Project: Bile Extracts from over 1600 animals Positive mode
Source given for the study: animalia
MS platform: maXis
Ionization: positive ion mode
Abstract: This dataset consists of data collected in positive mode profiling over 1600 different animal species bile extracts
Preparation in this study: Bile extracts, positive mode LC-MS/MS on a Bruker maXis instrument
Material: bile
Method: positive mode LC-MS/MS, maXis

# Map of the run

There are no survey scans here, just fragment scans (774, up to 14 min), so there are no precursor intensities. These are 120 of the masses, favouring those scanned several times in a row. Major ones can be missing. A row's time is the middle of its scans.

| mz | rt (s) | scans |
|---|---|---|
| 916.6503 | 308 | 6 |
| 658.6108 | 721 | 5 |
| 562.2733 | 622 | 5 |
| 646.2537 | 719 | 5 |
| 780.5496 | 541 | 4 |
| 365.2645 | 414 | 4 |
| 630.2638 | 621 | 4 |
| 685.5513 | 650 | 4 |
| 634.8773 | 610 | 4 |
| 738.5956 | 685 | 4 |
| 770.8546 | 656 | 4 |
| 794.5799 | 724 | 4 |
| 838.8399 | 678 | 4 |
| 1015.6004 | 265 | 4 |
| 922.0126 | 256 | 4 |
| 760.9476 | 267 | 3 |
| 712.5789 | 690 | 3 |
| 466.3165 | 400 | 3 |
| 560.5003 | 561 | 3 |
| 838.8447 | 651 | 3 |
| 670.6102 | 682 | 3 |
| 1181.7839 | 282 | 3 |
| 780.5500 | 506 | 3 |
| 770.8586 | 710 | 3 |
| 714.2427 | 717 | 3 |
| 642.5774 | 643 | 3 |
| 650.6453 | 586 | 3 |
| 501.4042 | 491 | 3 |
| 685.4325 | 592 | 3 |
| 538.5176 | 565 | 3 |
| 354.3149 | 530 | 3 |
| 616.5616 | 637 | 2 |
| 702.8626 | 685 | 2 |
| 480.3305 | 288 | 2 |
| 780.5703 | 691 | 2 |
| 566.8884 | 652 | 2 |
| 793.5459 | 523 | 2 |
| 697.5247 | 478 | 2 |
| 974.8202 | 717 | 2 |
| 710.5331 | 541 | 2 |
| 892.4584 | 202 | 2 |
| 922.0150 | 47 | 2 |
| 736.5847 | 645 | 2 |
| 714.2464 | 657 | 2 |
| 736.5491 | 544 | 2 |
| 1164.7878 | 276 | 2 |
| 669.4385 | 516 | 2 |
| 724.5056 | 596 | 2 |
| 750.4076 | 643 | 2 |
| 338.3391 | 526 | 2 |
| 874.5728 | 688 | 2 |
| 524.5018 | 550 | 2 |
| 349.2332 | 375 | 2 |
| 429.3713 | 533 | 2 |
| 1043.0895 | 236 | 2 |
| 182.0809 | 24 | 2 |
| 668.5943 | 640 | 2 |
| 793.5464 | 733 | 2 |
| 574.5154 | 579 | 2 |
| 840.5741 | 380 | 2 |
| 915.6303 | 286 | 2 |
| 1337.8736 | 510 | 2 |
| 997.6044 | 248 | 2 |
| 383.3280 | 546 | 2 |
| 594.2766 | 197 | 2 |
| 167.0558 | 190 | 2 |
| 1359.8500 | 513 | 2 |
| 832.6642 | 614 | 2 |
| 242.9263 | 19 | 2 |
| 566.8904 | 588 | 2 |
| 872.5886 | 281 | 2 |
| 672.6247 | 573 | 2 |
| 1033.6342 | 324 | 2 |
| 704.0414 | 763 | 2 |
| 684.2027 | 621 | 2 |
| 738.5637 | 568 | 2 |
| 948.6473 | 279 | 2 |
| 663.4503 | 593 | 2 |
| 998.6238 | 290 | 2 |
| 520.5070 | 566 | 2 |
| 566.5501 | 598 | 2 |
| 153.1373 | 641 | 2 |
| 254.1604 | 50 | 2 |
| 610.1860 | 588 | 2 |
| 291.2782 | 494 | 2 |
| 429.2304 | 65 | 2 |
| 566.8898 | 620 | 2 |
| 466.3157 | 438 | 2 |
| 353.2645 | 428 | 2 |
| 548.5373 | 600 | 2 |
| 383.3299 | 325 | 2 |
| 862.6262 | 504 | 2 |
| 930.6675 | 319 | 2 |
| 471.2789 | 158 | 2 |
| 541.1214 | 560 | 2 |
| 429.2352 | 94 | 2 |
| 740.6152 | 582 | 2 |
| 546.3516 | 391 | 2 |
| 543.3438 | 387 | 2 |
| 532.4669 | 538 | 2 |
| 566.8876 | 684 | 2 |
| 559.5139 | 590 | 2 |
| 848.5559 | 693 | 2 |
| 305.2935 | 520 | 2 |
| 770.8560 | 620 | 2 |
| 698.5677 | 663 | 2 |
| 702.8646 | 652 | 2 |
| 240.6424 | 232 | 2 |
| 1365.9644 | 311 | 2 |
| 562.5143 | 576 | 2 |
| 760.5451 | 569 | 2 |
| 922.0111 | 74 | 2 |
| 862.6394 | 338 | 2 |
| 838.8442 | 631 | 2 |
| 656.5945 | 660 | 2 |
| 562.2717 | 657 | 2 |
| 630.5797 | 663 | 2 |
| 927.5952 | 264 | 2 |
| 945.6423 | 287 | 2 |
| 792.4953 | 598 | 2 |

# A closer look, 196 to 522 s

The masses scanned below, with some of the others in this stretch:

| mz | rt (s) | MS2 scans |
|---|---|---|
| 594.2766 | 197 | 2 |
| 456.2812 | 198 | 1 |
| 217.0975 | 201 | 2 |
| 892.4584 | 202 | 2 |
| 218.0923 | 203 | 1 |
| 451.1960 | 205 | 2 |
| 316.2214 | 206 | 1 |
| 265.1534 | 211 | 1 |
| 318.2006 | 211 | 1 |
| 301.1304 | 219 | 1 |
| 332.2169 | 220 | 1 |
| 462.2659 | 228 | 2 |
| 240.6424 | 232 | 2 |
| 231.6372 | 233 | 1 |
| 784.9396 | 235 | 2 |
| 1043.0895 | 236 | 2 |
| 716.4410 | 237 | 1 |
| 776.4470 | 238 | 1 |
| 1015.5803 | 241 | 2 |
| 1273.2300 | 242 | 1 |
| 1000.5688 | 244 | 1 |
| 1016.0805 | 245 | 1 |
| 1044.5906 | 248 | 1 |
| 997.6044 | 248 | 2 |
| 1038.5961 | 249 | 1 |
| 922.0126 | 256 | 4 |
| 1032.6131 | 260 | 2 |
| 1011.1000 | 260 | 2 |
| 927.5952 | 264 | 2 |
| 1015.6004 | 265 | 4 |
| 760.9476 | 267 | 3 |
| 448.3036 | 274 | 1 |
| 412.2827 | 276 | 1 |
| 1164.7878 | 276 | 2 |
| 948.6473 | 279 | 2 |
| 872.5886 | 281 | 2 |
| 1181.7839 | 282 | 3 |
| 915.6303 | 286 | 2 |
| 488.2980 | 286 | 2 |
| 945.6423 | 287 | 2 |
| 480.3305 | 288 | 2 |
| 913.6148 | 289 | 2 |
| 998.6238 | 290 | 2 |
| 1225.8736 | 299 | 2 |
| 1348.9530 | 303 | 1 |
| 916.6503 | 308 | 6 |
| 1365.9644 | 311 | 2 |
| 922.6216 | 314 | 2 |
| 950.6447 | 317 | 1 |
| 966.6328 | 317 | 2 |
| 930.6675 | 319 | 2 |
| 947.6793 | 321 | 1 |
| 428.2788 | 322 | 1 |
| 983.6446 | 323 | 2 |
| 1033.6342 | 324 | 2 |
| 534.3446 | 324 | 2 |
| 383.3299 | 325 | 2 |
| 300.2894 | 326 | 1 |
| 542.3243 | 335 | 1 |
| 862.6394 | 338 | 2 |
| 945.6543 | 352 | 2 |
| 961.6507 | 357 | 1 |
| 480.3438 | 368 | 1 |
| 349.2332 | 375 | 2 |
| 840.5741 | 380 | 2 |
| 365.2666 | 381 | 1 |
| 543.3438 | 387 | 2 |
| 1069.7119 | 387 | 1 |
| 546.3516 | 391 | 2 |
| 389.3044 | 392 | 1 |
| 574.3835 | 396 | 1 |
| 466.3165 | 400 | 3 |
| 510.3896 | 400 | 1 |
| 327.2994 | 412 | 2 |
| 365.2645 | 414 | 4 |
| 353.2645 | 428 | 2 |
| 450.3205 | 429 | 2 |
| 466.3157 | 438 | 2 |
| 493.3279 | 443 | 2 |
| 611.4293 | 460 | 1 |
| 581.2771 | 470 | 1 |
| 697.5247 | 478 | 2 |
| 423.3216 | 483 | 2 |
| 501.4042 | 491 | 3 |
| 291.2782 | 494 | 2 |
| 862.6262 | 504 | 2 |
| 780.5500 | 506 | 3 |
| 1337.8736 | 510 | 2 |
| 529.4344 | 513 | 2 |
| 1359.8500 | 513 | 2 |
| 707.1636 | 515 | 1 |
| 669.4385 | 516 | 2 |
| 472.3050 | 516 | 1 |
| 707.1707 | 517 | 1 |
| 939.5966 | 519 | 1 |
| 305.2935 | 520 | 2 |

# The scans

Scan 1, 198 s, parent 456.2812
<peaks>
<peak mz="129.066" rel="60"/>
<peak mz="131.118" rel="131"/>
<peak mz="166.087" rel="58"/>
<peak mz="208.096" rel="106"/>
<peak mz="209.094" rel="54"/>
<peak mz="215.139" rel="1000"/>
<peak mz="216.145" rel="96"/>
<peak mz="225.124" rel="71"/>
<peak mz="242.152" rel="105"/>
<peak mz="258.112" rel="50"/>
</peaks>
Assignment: Ion formula probably C21H38N5O6+. The call may need more than this one scan. Estimated probability 0.69.
Assigned peaks: 129.066 C5H9N2O2+ | 131.118 C6H15N2O+ | 166.087 C9H12NO2+ | 208.096 C11H14NO3+ | 215.139 C10H19N2O3+ | 225.124 C11H17N2O3+
Structure candidates for C21H37N5O6 [M+H]+, most likely first: Gln-Leu-Val-Pro, CC(C)CC(NC(=O)C(N)CCC(N)=O)C(=O)NC(C(=O)N1CCCC1C(=O)O)C(C)C (0.17) | something else (0.83)

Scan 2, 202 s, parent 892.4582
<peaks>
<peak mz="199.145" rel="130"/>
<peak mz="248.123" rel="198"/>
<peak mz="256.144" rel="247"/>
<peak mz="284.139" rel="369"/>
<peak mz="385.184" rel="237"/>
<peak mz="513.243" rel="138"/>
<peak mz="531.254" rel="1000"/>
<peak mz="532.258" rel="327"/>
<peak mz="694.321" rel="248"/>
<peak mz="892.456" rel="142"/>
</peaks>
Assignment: [M+H]+ of C44H61N9O11; probably CC(C)C(N)C(=O)NC(C(=O)NC(Cc1ccc(O)cc1)C(=O)N1CCCC1C(=O)NC(Cc1c[nH]c2ccccc12)C(=O)NC(C(=O)NC(CCC(N)=O)C(=O)O)C(C)O)C(C)C or a near isomer. This scan alone may not settle the call. Estimated probability 0.72.
Assigned peaks: 199.145 C10H19N2O2+ | 256.144 C15H18N3O+ | 284.139 C16H18N3O2+ | 892.456 precursor

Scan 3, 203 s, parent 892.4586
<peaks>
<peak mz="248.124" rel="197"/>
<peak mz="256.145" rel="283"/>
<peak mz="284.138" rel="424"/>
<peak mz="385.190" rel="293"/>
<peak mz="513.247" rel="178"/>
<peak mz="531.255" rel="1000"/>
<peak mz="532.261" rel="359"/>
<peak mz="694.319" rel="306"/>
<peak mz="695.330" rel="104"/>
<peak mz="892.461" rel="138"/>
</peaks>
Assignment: [M+H]+ of C44H61N9O11; probably CC(C)C(N)C(=O)NC(C(=O)NC(Cc1ccc(O)cc1)C(=O)N1CCCC1C(=O)NC(Cc1c[nH]c2ccccc12)C(=O)NC(C(=O)NC(CCC(N)=O)C(=O)O)C(C)O)C(C)C or a near isomer. Estimated probability 0.76.
Assigned peaks: 256.145 C15H18N3O+ | 892.461 precursor

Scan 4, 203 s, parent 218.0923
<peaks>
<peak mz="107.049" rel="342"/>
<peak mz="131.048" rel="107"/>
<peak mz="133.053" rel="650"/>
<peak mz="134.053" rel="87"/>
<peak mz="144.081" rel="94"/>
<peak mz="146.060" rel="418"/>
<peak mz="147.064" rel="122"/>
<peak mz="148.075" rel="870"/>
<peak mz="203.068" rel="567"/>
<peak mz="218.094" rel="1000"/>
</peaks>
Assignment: C11H12N3O2+; most likely C11H11N3O2 as [M+H]+. No structure assigned. Estimated probability 0.73. Class: Carboxylic acids and derivatives.
Assigned peaks: 107.049 C7H7O+ | 144.081 C10H10N+ (loss of CH2N2O2) | 146.060 C9H8NO+ (loss of C2H4N2O) | 148.075 C9H10NO+ (loss of C2H2N2O) | 218.094 precursor
Structure candidates for C11H11N3O2 [M+H]+, most likely first: CN1C(=N)NC(=O)C1=Cc1ccc(O)cc1 (0.37) | something else (0.63)

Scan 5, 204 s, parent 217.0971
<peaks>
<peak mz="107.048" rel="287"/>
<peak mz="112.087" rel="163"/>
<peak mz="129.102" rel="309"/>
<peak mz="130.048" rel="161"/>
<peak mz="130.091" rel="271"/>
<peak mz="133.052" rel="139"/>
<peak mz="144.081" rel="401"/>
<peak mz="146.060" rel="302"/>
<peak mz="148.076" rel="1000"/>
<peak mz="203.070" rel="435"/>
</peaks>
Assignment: Ion formula probably C12H13N2O2+.

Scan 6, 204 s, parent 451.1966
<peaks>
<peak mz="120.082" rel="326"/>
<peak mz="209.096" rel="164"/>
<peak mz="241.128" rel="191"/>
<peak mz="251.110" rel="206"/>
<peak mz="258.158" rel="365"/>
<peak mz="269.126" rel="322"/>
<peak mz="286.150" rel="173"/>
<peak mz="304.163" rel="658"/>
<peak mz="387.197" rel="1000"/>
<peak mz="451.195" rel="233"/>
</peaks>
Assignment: Low-mass fragments fit 120.082 C8H10N+. Formula: undetermined. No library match.

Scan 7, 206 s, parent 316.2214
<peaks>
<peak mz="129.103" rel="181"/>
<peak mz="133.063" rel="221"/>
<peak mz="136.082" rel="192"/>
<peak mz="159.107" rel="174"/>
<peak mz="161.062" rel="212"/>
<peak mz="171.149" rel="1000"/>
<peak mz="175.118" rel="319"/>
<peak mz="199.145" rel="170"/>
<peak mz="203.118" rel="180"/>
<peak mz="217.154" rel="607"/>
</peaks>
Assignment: Ion formula probably C15H30N3O4+. Estimated probability 0.59.
Assigned peaks: 129.103 C6H13N2O+ | 171.149 C9H19N2O+ | 199.145 C10H19N2O2+ | 203.118 C12H15N2O+ | 217.154 C10H21N2O3+ (loss of C5H9NO)
Structure candidates for C15H29N3O4 [M+H]+, most likely first: CC(C)C(N)C(=O)NC(C(=O)NC(C(=O)O)C(C)C)C(C)C (0.40) | something else (0.60)

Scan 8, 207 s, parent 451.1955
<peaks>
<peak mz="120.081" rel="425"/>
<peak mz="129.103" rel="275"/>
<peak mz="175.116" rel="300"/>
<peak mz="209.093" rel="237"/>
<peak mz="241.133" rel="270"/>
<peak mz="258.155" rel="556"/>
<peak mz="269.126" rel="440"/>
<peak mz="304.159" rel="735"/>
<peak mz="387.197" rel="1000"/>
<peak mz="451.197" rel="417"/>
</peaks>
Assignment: Low-mass fragments fit 129.103 C6H13N2O+, 120.081 C8H10N+. Formula: undetermined. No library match.

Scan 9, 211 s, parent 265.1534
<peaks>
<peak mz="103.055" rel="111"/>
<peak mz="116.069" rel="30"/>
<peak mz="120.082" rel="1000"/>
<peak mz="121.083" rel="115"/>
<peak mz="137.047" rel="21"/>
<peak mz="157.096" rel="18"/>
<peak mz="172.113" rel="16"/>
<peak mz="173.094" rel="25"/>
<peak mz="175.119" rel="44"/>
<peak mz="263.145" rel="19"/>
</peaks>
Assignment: C14H21N2O3+; most likely C14H20N2O3 as [M+H]+. No structure assigned. Estimated probability 0.94. Class: Carboxylic acids and derivatives.
Assigned peaks: 103.055 C8H7+ | 120.082 C8H10N+

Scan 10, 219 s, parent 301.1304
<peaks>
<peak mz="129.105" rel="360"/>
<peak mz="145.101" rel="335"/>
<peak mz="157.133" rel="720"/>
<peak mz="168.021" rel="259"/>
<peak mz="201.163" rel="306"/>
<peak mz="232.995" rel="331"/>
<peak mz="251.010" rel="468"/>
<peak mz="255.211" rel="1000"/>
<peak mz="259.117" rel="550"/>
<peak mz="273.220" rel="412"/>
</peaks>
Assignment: Formula: undetermined. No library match.

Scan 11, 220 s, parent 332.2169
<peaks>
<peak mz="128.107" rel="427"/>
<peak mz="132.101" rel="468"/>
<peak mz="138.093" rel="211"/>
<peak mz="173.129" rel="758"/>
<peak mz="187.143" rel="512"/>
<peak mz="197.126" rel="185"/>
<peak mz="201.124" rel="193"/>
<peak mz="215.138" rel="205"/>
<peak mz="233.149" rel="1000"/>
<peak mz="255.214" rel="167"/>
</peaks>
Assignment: The ion is C15H30N3O5+. Estimated probability 0.98.
Assigned peaks: 128.107 C7H14NO+ | 132.101 C6H14NO2+ | 173.129 C8H17N2O2+ | 187.143 C9H19N2O2+ | 201.124 C9H17N2O3+ | 215.138 C10H19N2O3+ | 233.149 C10H21N2O4+ (loss of C5H9NO)

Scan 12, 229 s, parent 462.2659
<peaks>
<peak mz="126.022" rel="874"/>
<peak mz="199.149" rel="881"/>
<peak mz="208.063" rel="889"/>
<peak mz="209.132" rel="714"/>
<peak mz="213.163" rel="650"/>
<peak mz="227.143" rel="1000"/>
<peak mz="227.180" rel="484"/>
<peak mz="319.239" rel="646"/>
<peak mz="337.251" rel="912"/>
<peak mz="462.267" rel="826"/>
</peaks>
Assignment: Ion formula probably C26H40NO4S+. Estimated probability 0.64.
Assigned peaks: 126.022 C2H8NO3S+ | 199.149 C15H19+ | 208.063 C7H14NO4S+ | 209.132 C16H17+ | 213.163 C16H21+ | 227.143 C16H19O+ | 227.180 C17H23+ | 337.251 C24H33O+ | 462.267 precursor

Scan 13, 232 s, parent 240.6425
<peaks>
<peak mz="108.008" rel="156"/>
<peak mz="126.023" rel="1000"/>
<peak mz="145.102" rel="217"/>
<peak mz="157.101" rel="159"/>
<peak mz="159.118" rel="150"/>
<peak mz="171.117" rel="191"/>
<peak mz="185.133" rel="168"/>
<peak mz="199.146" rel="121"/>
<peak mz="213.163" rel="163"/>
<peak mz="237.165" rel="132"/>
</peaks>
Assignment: Formula: undetermined. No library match.

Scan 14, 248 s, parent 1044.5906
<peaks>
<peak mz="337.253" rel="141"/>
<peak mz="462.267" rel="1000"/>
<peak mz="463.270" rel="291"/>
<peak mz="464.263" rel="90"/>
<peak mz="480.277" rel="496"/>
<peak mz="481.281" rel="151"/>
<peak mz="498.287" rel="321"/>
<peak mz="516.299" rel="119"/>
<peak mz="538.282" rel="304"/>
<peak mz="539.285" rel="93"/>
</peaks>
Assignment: The ion is C52H90N3O14S2+. Another ion of the same compound would help confirm this. Estimated probability 0.92.

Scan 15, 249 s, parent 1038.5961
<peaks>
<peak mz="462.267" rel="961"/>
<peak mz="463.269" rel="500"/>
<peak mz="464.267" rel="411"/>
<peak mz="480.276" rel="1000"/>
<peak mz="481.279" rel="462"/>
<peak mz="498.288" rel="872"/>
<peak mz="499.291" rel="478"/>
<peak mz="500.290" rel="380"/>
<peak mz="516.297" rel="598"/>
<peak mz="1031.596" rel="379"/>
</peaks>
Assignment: Ion formula probably C52H93O16S2+. What was isolated is the M+1 isotope of that ion. Estimated probability 0.83.

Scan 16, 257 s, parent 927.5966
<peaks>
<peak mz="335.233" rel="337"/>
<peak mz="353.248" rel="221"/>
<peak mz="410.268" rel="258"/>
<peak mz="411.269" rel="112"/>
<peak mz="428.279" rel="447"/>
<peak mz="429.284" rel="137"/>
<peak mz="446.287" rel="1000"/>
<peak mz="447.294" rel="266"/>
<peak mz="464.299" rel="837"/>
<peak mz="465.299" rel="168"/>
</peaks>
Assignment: Ion formula probably C52H83N2O12+. Estimated probability 0.86.
Assigned peaks: 335.233 C19H31N2O3+ | 353.248 C24H33O2+ | 410.268 C26H36NO3+ | 428.279 C26H38NO4+ | 447.294 C23H43O8+ | 464.299 C26H42NO6+

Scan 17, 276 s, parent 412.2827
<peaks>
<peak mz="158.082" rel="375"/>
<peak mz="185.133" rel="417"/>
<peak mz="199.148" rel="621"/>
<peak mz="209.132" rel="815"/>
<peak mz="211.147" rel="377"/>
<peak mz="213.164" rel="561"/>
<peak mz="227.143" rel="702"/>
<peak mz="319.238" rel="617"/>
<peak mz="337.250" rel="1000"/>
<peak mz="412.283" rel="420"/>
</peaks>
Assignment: The ion is C26H38NO3+. Estimated probability 0.99. Class: Steroids and steroid derivatives. May be an in-source fragment.
Assigned peaks: 158.082 C7H12NO3+ | 185.133 C14H17+ | 199.148 C15H19+ | 209.132 C16H17+ | 211.147 C16H19+ | 213.164 C16H21+ | 227.143 C16H19O+ | 337.250 C24H33O+ (loss of C2H5NO2) | 412.283 precursor

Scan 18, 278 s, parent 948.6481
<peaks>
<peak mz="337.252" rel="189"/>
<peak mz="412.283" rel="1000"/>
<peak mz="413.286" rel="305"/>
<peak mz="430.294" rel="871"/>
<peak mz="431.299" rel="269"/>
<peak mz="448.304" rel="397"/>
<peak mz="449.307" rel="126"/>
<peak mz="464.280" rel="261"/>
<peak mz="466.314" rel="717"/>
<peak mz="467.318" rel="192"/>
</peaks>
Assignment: Ion formula probably C52H90N3O12+. Another ion of the same compound would help confirm this. Estimated probability 0.73.
Assigned peaks: 337.252 C24H33O+ | 464.280 C29H38NO4+

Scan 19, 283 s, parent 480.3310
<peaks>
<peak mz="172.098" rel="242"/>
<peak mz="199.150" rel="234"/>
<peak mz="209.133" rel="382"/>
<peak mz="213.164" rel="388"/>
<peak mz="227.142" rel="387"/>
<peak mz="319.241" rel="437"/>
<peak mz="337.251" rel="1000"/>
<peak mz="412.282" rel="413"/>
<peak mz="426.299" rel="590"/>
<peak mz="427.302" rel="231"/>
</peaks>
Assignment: [M+H]+ of Ala-CA (C27H45NO6); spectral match. CC(NC(=O)CCC(C)C1CCC2C3C(O)CC4CC(O)CCC4(C)C3CC(O)C12C)C(=O)O.
Assigned peaks: 172.098 C8H14NO3+ (piece *C(C)CCC(=O)NC(C)C(=O)O) | 209.133 C16H17+ | 213.164 C16H21+ | 227.142 C16H19O+ | 319.241 C24H31+ | 337.251 C24H33O+ | 426.299 C27H40NO3+ (loss of 3 H2O)

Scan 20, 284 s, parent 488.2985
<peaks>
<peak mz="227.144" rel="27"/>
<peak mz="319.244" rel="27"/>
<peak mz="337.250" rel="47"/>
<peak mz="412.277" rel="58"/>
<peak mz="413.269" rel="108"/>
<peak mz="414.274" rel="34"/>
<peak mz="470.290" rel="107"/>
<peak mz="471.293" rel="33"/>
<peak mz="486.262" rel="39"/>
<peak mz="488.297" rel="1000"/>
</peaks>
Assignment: glycocholic acid, CC(CCC(=O)NCC(=O)O)C1CCC2C3C(O)CC4CC(O)CCC4(C)C3CC(O)C12C or a close isomer (C26H43NO6, [M+Na]+). Estimated probability 0.93. Class: Steroids and steroid derivatives.
Assigned peaks: 227.144 C16H19O+ | 319.244 C24H31+ | 470.290 C26H41NNaO5+ (loss of H2O) | 488.297 precursor
Structure candidates for C26H43NO6 [M+Na]+, most likely first: glycocholic acid, CC(CCC(=O)NCC(=O)O)C1CCC2C3C(O)CC4CC(O)CCC4(C)C3CC(O)C12C (0.20) | CC(CCC(=O)NCC(=O)O)C1CCC2C3(O)CCC4CC(O)CCC4(C)C3CC(O)C12C (0.07) | CC(CCC(=O)NCC(=O)O)C1CCC2C3CC(O)C4CC(O)CCC4(C)C3CC(O)C12C (0.05) | something else (0.68)

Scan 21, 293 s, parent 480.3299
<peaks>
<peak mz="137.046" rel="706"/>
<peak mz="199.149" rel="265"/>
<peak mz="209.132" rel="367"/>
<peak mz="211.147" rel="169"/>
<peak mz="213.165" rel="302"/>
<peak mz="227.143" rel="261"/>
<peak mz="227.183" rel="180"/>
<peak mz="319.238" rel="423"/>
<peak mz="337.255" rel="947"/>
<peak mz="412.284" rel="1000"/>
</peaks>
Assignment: The ion is C27H46NO6+. Estimated probability 1.00.
Assigned peaks: 199.149 C15H19+ | 209.132 C16H17+ | 211.147 C16H19+ | 213.165 C16H21+ | 227.143 C16H19O+ | 337.255 C24H33O+ | 412.284 C26H38NO3+

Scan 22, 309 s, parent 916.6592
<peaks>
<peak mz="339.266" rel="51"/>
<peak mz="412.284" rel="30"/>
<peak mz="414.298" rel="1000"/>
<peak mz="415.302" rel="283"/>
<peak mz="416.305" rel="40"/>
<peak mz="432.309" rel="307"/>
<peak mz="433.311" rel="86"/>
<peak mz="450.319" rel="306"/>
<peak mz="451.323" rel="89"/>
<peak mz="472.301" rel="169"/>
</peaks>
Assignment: The ion is C52H90N3O10+. Another ion of the same compound would help confirm this. Estimated probability 0.98.

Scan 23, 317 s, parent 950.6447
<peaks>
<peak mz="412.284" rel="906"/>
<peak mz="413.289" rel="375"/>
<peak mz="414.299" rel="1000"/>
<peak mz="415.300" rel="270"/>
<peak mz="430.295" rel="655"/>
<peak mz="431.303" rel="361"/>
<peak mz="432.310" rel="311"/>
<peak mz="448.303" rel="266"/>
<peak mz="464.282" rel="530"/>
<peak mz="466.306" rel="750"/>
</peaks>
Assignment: Ion formula probably C54H90N2NaO10+. What was isolated is the M+1 isotope of that ion. Estimated probability 0.59.

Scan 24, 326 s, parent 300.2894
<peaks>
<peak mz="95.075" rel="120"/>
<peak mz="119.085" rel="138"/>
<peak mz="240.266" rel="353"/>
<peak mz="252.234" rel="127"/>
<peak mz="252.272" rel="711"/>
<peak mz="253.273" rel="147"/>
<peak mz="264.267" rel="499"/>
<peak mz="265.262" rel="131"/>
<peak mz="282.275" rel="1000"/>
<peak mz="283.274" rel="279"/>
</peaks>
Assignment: The ion is C18H38NO2+. Some main peaks are unassigned, so the spectrum may be mixed.

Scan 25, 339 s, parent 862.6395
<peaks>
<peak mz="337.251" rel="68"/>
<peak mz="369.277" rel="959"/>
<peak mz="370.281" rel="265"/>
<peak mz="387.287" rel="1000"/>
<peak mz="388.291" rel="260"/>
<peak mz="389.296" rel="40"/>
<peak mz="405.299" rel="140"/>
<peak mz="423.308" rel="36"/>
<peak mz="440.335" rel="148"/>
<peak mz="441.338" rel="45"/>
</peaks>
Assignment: The ion is C50H88NO10+. Another ion of the same compound would help confirm this. Estimated probability 0.91.
Assigned peaks: 337.251 C24H33O+ | 369.277 C25H37O2+ | 387.287 C25H39O3+ | 405.299 C25H41O4+ | 440.335 C25H46NO5+

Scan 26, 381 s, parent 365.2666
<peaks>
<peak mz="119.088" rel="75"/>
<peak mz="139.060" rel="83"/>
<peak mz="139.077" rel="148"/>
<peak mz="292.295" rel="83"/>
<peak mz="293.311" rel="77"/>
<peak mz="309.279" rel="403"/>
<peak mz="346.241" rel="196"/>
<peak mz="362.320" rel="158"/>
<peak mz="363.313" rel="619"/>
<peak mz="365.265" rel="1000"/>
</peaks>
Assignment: Low-mass fragments fit 139.077 C8H11O2+. Formula: undetermined. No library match.

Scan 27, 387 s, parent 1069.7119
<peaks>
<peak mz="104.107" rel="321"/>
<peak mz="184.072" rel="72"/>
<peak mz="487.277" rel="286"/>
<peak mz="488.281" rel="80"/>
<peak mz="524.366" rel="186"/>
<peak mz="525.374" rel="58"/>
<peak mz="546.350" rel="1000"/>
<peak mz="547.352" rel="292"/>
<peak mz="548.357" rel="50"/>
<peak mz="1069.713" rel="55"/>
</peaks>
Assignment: The ion is C52H108N2NaO14P2+. Some main peaks are unassigned, so the spectrum may be mixed.

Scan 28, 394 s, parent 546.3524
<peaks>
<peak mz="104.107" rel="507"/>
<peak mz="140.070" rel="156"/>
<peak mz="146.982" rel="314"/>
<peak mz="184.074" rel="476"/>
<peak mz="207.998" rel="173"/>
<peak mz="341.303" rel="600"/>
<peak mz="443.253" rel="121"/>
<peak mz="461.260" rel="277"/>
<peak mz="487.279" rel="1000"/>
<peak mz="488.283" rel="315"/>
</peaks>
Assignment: Tentative: LPC 18:0 (C26H54NO7P, [M+Na]+). (lysophosphatidylcholine).
Assigned peaks: 104.107 C5H14NO+ | 146.982 C2H5NaO4P+ | 341.303 C21H41O3+ | 443.253 C21H41NaO6P+ | 487.279 C23H45NaO7P+ (loss of C3H9N)

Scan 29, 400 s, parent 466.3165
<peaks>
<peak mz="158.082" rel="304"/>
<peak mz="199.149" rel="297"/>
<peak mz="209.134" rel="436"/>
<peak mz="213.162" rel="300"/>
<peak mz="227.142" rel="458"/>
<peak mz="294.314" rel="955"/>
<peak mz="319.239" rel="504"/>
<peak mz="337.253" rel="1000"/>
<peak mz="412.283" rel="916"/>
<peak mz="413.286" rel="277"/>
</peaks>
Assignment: Tentative: glycocholic acid (C26H43NO6, [M+H]+), N(CC(=O)O)C(=O)CCC(C)C1CCC2C3C(O)CC4CC(O)CCC4(C)C3CC(O)C12C, or a close isomer. Ambiguous: glycohyocholic acid (CC(CCC(=O)NCC(=O)O)C1CCC2C3C(O)C(O)C4CC(O)CCC4(C)C3CCC12C) fits too. (Lipids and lipid-like molecules > Steroids and steroid derivatives).
Assigned peaks: 158.082 C7H12NO3+ | 199.149 C15H19+ | 213.162 C16H21+ | 227.142 C16H19O+ | 337.253 C24H33O+ | 412.283 C26H38NO3+ (loss of 3 H2O)

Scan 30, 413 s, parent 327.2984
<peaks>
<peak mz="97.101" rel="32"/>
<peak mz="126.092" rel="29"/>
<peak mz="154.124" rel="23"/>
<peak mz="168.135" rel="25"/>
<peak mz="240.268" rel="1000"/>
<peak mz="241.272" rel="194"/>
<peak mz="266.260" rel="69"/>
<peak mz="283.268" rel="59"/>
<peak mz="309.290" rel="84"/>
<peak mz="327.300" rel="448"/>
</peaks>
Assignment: The ion is C19H39N2O2+. Estimated probability 0.99.
Assigned peaks: 240.268 C16H34N+ (loss of C3H5NO2) | 309.290 C19H37N2O+ (loss of H2O) | 327.300 precursor

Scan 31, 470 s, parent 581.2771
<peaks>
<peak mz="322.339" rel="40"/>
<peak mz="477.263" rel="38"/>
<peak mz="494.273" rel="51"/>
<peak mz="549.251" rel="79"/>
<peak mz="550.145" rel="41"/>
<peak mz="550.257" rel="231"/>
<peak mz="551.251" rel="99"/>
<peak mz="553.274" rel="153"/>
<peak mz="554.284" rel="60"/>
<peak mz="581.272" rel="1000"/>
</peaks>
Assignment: Losses from the precursor: CH4O to 549.251. Formula: undetermined. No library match.

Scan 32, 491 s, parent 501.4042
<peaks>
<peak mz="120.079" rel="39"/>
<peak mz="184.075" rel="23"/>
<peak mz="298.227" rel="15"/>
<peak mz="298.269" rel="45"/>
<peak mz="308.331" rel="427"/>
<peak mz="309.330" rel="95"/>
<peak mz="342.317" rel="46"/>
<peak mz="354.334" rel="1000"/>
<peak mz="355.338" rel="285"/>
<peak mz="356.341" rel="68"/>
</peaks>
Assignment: Tentative formulas, best first: C31H53N2O3+, score 0.55. The first would be C31H52N2O3 as [M+H]+. If C31H53N2O3+: peaks explained: 354.334 C22H44NO2+, 342.317 C24H40N+, 308.331 C21H42N+. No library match.

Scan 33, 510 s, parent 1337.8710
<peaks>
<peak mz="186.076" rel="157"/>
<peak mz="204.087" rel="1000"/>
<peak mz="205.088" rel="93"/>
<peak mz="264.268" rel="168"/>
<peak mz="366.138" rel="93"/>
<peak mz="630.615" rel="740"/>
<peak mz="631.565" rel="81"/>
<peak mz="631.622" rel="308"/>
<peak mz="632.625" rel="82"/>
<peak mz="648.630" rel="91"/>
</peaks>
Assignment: Tentatively GA1 d18:1/24:1, CCCCCCCCC=CCCCCCCCCCCCCCC(=O)NC(COC1OC(CO)C(OC2OC(CO)C(OC3OC(CO)C(O)C(OC4OC(CO)C(O)C(O)C4O)C3NC(C)=O)C(O)C2O)C(O)C1O)C(O)C=CCCCCCCCCCCCCC or a related isomer (C68H124N2O23, [M+H]+). Estimated probability 0.52. Class: Sphingolipids.
Assigned peaks: 186.076 C8H12NO4+ | 204.087 C8H14NO5+ | 264.268 C18H34N+ | 366.138 C14H24NO10+

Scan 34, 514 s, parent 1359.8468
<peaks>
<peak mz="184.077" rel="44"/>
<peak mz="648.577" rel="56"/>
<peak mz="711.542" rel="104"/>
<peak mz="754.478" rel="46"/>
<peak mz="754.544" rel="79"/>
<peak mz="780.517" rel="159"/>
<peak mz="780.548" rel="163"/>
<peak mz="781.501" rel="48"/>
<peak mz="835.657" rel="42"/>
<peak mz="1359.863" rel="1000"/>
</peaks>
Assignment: Elutes with scan 33, and the two masses fit one molecule, C68H124N2O23, as [M+H]+ there and [M+Na]+ here. So this ion is probably C68H124N2NaO23+.

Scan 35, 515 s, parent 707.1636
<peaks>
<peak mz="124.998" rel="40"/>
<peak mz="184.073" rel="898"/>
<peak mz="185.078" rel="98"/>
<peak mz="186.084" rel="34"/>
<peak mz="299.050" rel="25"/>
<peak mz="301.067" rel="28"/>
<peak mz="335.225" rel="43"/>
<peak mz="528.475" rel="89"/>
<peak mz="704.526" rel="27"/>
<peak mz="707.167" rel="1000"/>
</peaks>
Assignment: Likely siloxane background ion. This scan alone may not settle the call. Estimated probability 0.93.

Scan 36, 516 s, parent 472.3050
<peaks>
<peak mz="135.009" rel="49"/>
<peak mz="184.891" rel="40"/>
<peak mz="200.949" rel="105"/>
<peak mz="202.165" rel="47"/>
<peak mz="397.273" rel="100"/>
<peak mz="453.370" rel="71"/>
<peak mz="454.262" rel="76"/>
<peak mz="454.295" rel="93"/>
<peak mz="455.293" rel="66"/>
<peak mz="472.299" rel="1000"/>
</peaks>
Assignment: Ion formula probably C26H43NNaO5+. This scan alone may not settle the call.

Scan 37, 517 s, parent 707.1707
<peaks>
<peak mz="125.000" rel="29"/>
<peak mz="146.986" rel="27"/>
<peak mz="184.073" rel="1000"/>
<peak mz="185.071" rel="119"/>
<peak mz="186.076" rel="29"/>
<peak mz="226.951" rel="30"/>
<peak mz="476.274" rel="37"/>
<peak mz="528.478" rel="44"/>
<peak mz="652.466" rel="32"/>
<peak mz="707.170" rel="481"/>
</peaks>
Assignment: Likely siloxane background ion. This scan alone may not settle the call. Estimated probability 0.93.

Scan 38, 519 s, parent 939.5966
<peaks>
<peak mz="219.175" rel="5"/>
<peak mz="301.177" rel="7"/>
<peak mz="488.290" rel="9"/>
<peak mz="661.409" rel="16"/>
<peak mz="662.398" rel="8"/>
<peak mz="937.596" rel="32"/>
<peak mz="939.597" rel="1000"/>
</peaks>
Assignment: Ion formula probably C51H88O13P+. This scan alone may not settle the call. Estimated probability 0.69.
Assigned peaks: 219.175 C15H23O+ | 661.409 C34H62O10P+ | 939.597 precursor

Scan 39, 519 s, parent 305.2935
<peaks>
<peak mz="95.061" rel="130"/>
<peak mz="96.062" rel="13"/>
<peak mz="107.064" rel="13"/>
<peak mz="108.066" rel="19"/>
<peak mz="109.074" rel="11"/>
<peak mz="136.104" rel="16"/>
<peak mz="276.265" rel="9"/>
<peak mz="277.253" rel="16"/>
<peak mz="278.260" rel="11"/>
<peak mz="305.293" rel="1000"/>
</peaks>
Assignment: Ion formula probably C20H37N2+. Estimated probability 0.54.
Assigned peaks: 95.061 C5H7N2+ | 305.293 precursor

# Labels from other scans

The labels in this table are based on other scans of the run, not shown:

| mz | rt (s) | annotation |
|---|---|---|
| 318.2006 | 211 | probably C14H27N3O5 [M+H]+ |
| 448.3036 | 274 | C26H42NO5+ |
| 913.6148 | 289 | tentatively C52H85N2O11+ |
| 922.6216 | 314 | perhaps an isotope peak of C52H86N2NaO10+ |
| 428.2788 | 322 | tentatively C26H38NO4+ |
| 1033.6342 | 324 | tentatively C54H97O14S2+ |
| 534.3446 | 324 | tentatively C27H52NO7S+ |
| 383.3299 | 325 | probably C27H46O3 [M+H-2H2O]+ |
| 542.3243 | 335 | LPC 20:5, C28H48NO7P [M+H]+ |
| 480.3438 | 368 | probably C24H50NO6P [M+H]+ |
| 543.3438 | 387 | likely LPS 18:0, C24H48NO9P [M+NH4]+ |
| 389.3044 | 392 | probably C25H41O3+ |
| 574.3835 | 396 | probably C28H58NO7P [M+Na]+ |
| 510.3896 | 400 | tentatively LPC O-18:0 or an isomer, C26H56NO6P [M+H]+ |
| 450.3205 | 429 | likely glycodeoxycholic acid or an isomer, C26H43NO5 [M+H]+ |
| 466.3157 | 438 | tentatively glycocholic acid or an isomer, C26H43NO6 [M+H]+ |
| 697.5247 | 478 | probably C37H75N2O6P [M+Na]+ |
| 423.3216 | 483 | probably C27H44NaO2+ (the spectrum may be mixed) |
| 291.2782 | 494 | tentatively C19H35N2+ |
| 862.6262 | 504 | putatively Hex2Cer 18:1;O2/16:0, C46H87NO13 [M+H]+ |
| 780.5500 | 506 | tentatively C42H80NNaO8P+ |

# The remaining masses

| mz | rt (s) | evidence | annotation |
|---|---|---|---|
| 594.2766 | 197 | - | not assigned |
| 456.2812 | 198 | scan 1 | tentatively C21H38N5O6+ |
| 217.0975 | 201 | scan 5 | tentatively C12H13N2O2+ |
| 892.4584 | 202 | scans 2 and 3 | likely CC(C)C(N)C(=O)NC(C(=O)NC(Cc1ccc(O)cc1)C(=O)N1CCCC1C(=O)NC(Cc1c[nH]c2ccccc12)C(=O)NC(C(=O)NC(CCC(N)=O)C(=O)O)C(C)O)C(C)C or an isomer, C44H61N9O11 [M+H]+ |
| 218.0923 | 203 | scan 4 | probably C11H11N3O2 [M+H]+ |
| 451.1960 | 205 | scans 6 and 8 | not assigned |
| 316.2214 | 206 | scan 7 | tentatively C15H30N3O4+ |
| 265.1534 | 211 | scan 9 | probably C14H20N2O3 [M+H]+ |
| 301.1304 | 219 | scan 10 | not assigned |
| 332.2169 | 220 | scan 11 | C15H30N3O5+ |
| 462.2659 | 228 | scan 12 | tentatively C26H40NO4S+ |
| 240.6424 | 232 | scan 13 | not assigned |
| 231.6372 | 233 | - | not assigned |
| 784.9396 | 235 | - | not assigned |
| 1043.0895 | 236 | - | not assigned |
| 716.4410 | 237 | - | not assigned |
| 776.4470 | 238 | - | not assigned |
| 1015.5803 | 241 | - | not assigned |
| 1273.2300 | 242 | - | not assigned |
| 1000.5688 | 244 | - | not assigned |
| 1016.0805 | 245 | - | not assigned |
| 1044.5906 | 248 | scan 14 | probably C52H90N3O14S2+ |
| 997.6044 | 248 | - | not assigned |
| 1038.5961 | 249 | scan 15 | perhaps an isotope peak of C52H93O16S2+ |
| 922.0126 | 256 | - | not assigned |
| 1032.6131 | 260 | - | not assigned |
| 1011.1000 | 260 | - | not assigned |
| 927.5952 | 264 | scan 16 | tentatively C52H83N2O12+ |
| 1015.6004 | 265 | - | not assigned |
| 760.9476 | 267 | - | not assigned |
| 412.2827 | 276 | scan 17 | C26H38NO3+ |
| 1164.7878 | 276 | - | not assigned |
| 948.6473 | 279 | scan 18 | tentatively C52H90N3O12+ |
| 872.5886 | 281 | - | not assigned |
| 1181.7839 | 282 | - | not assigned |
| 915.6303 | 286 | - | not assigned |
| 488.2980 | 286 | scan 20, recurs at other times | glycocholic acid or an isomer, C26H43NO6 [M+Na]+ (perhaps background, or a peak's tail) |
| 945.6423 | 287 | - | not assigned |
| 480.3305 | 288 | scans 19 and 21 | putatively Ala-CA, C27H45NO6 [M+H]+ |
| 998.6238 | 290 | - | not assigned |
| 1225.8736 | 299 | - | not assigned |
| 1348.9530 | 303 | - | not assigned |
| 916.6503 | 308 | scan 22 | probably C52H90N3O10+ |
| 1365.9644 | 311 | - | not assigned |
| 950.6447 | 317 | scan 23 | perhaps an isotope peak of C54H90N2NaO10+ |
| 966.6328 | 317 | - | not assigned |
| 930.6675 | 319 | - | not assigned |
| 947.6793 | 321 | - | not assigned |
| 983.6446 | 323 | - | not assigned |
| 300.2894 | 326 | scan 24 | probably C18H38NO2+ (the spectrum may be mixed) |
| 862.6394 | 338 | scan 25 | probably C50H88NO10+ |
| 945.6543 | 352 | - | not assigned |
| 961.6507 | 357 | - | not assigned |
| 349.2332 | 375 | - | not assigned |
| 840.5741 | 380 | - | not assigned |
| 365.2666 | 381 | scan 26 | not assigned |
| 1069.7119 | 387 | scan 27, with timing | probably [2M+Na]+ of the molecule that gives 546.3516 (tentatively LPC 18:0 or an isomer) |
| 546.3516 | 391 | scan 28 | tentatively LPC 18:0 or an isomer, C26H54NO7P [M+Na]+ |
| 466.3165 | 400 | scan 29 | tentatively glycocholic acid or an isomer, C26H43NO6 [M+H]+ |
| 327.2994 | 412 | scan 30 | C19H39N2O2+ |
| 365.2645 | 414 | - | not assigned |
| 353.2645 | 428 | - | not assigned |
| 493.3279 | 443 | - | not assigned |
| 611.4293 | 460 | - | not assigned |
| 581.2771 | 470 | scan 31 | not assigned |
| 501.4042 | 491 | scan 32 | not assigned |
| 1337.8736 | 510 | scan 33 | tentatively GA1 d18:1/24:1 or an isomer, C68H124N2O23 [M+H]+ |
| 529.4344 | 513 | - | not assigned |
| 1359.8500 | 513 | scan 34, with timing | probably [M+Na]+ of the molecule that gives 1337.8736 (tentatively GA1 d18:1/24:1 or an isomer) |
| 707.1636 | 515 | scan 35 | probably a siloxane background ion |
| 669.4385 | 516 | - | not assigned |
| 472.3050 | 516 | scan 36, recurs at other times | tentatively C26H43NNaO5+ (perhaps background, or a peak's tail) |
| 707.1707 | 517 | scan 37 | probably a siloxane background ion |
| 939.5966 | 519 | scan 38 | tentatively C51H88O13P+ |
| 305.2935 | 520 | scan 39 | tentatively C20H37N2+ |

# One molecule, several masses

- At 391 s, 2 masses probably come from one molecule, tentatively LPC 18:0 or an isomer (C26H54NO7P): 546.3516 [M+Na]+ and 1069.7119 [2M+Na]+.
- At 510 s, 2 masses probably come from one molecule, tentatively GA1 d18:1/24:1 or an isomer (C68H124N2O23): 1337.8736 [M+H]+ and 1359.8500 [M+Na]+.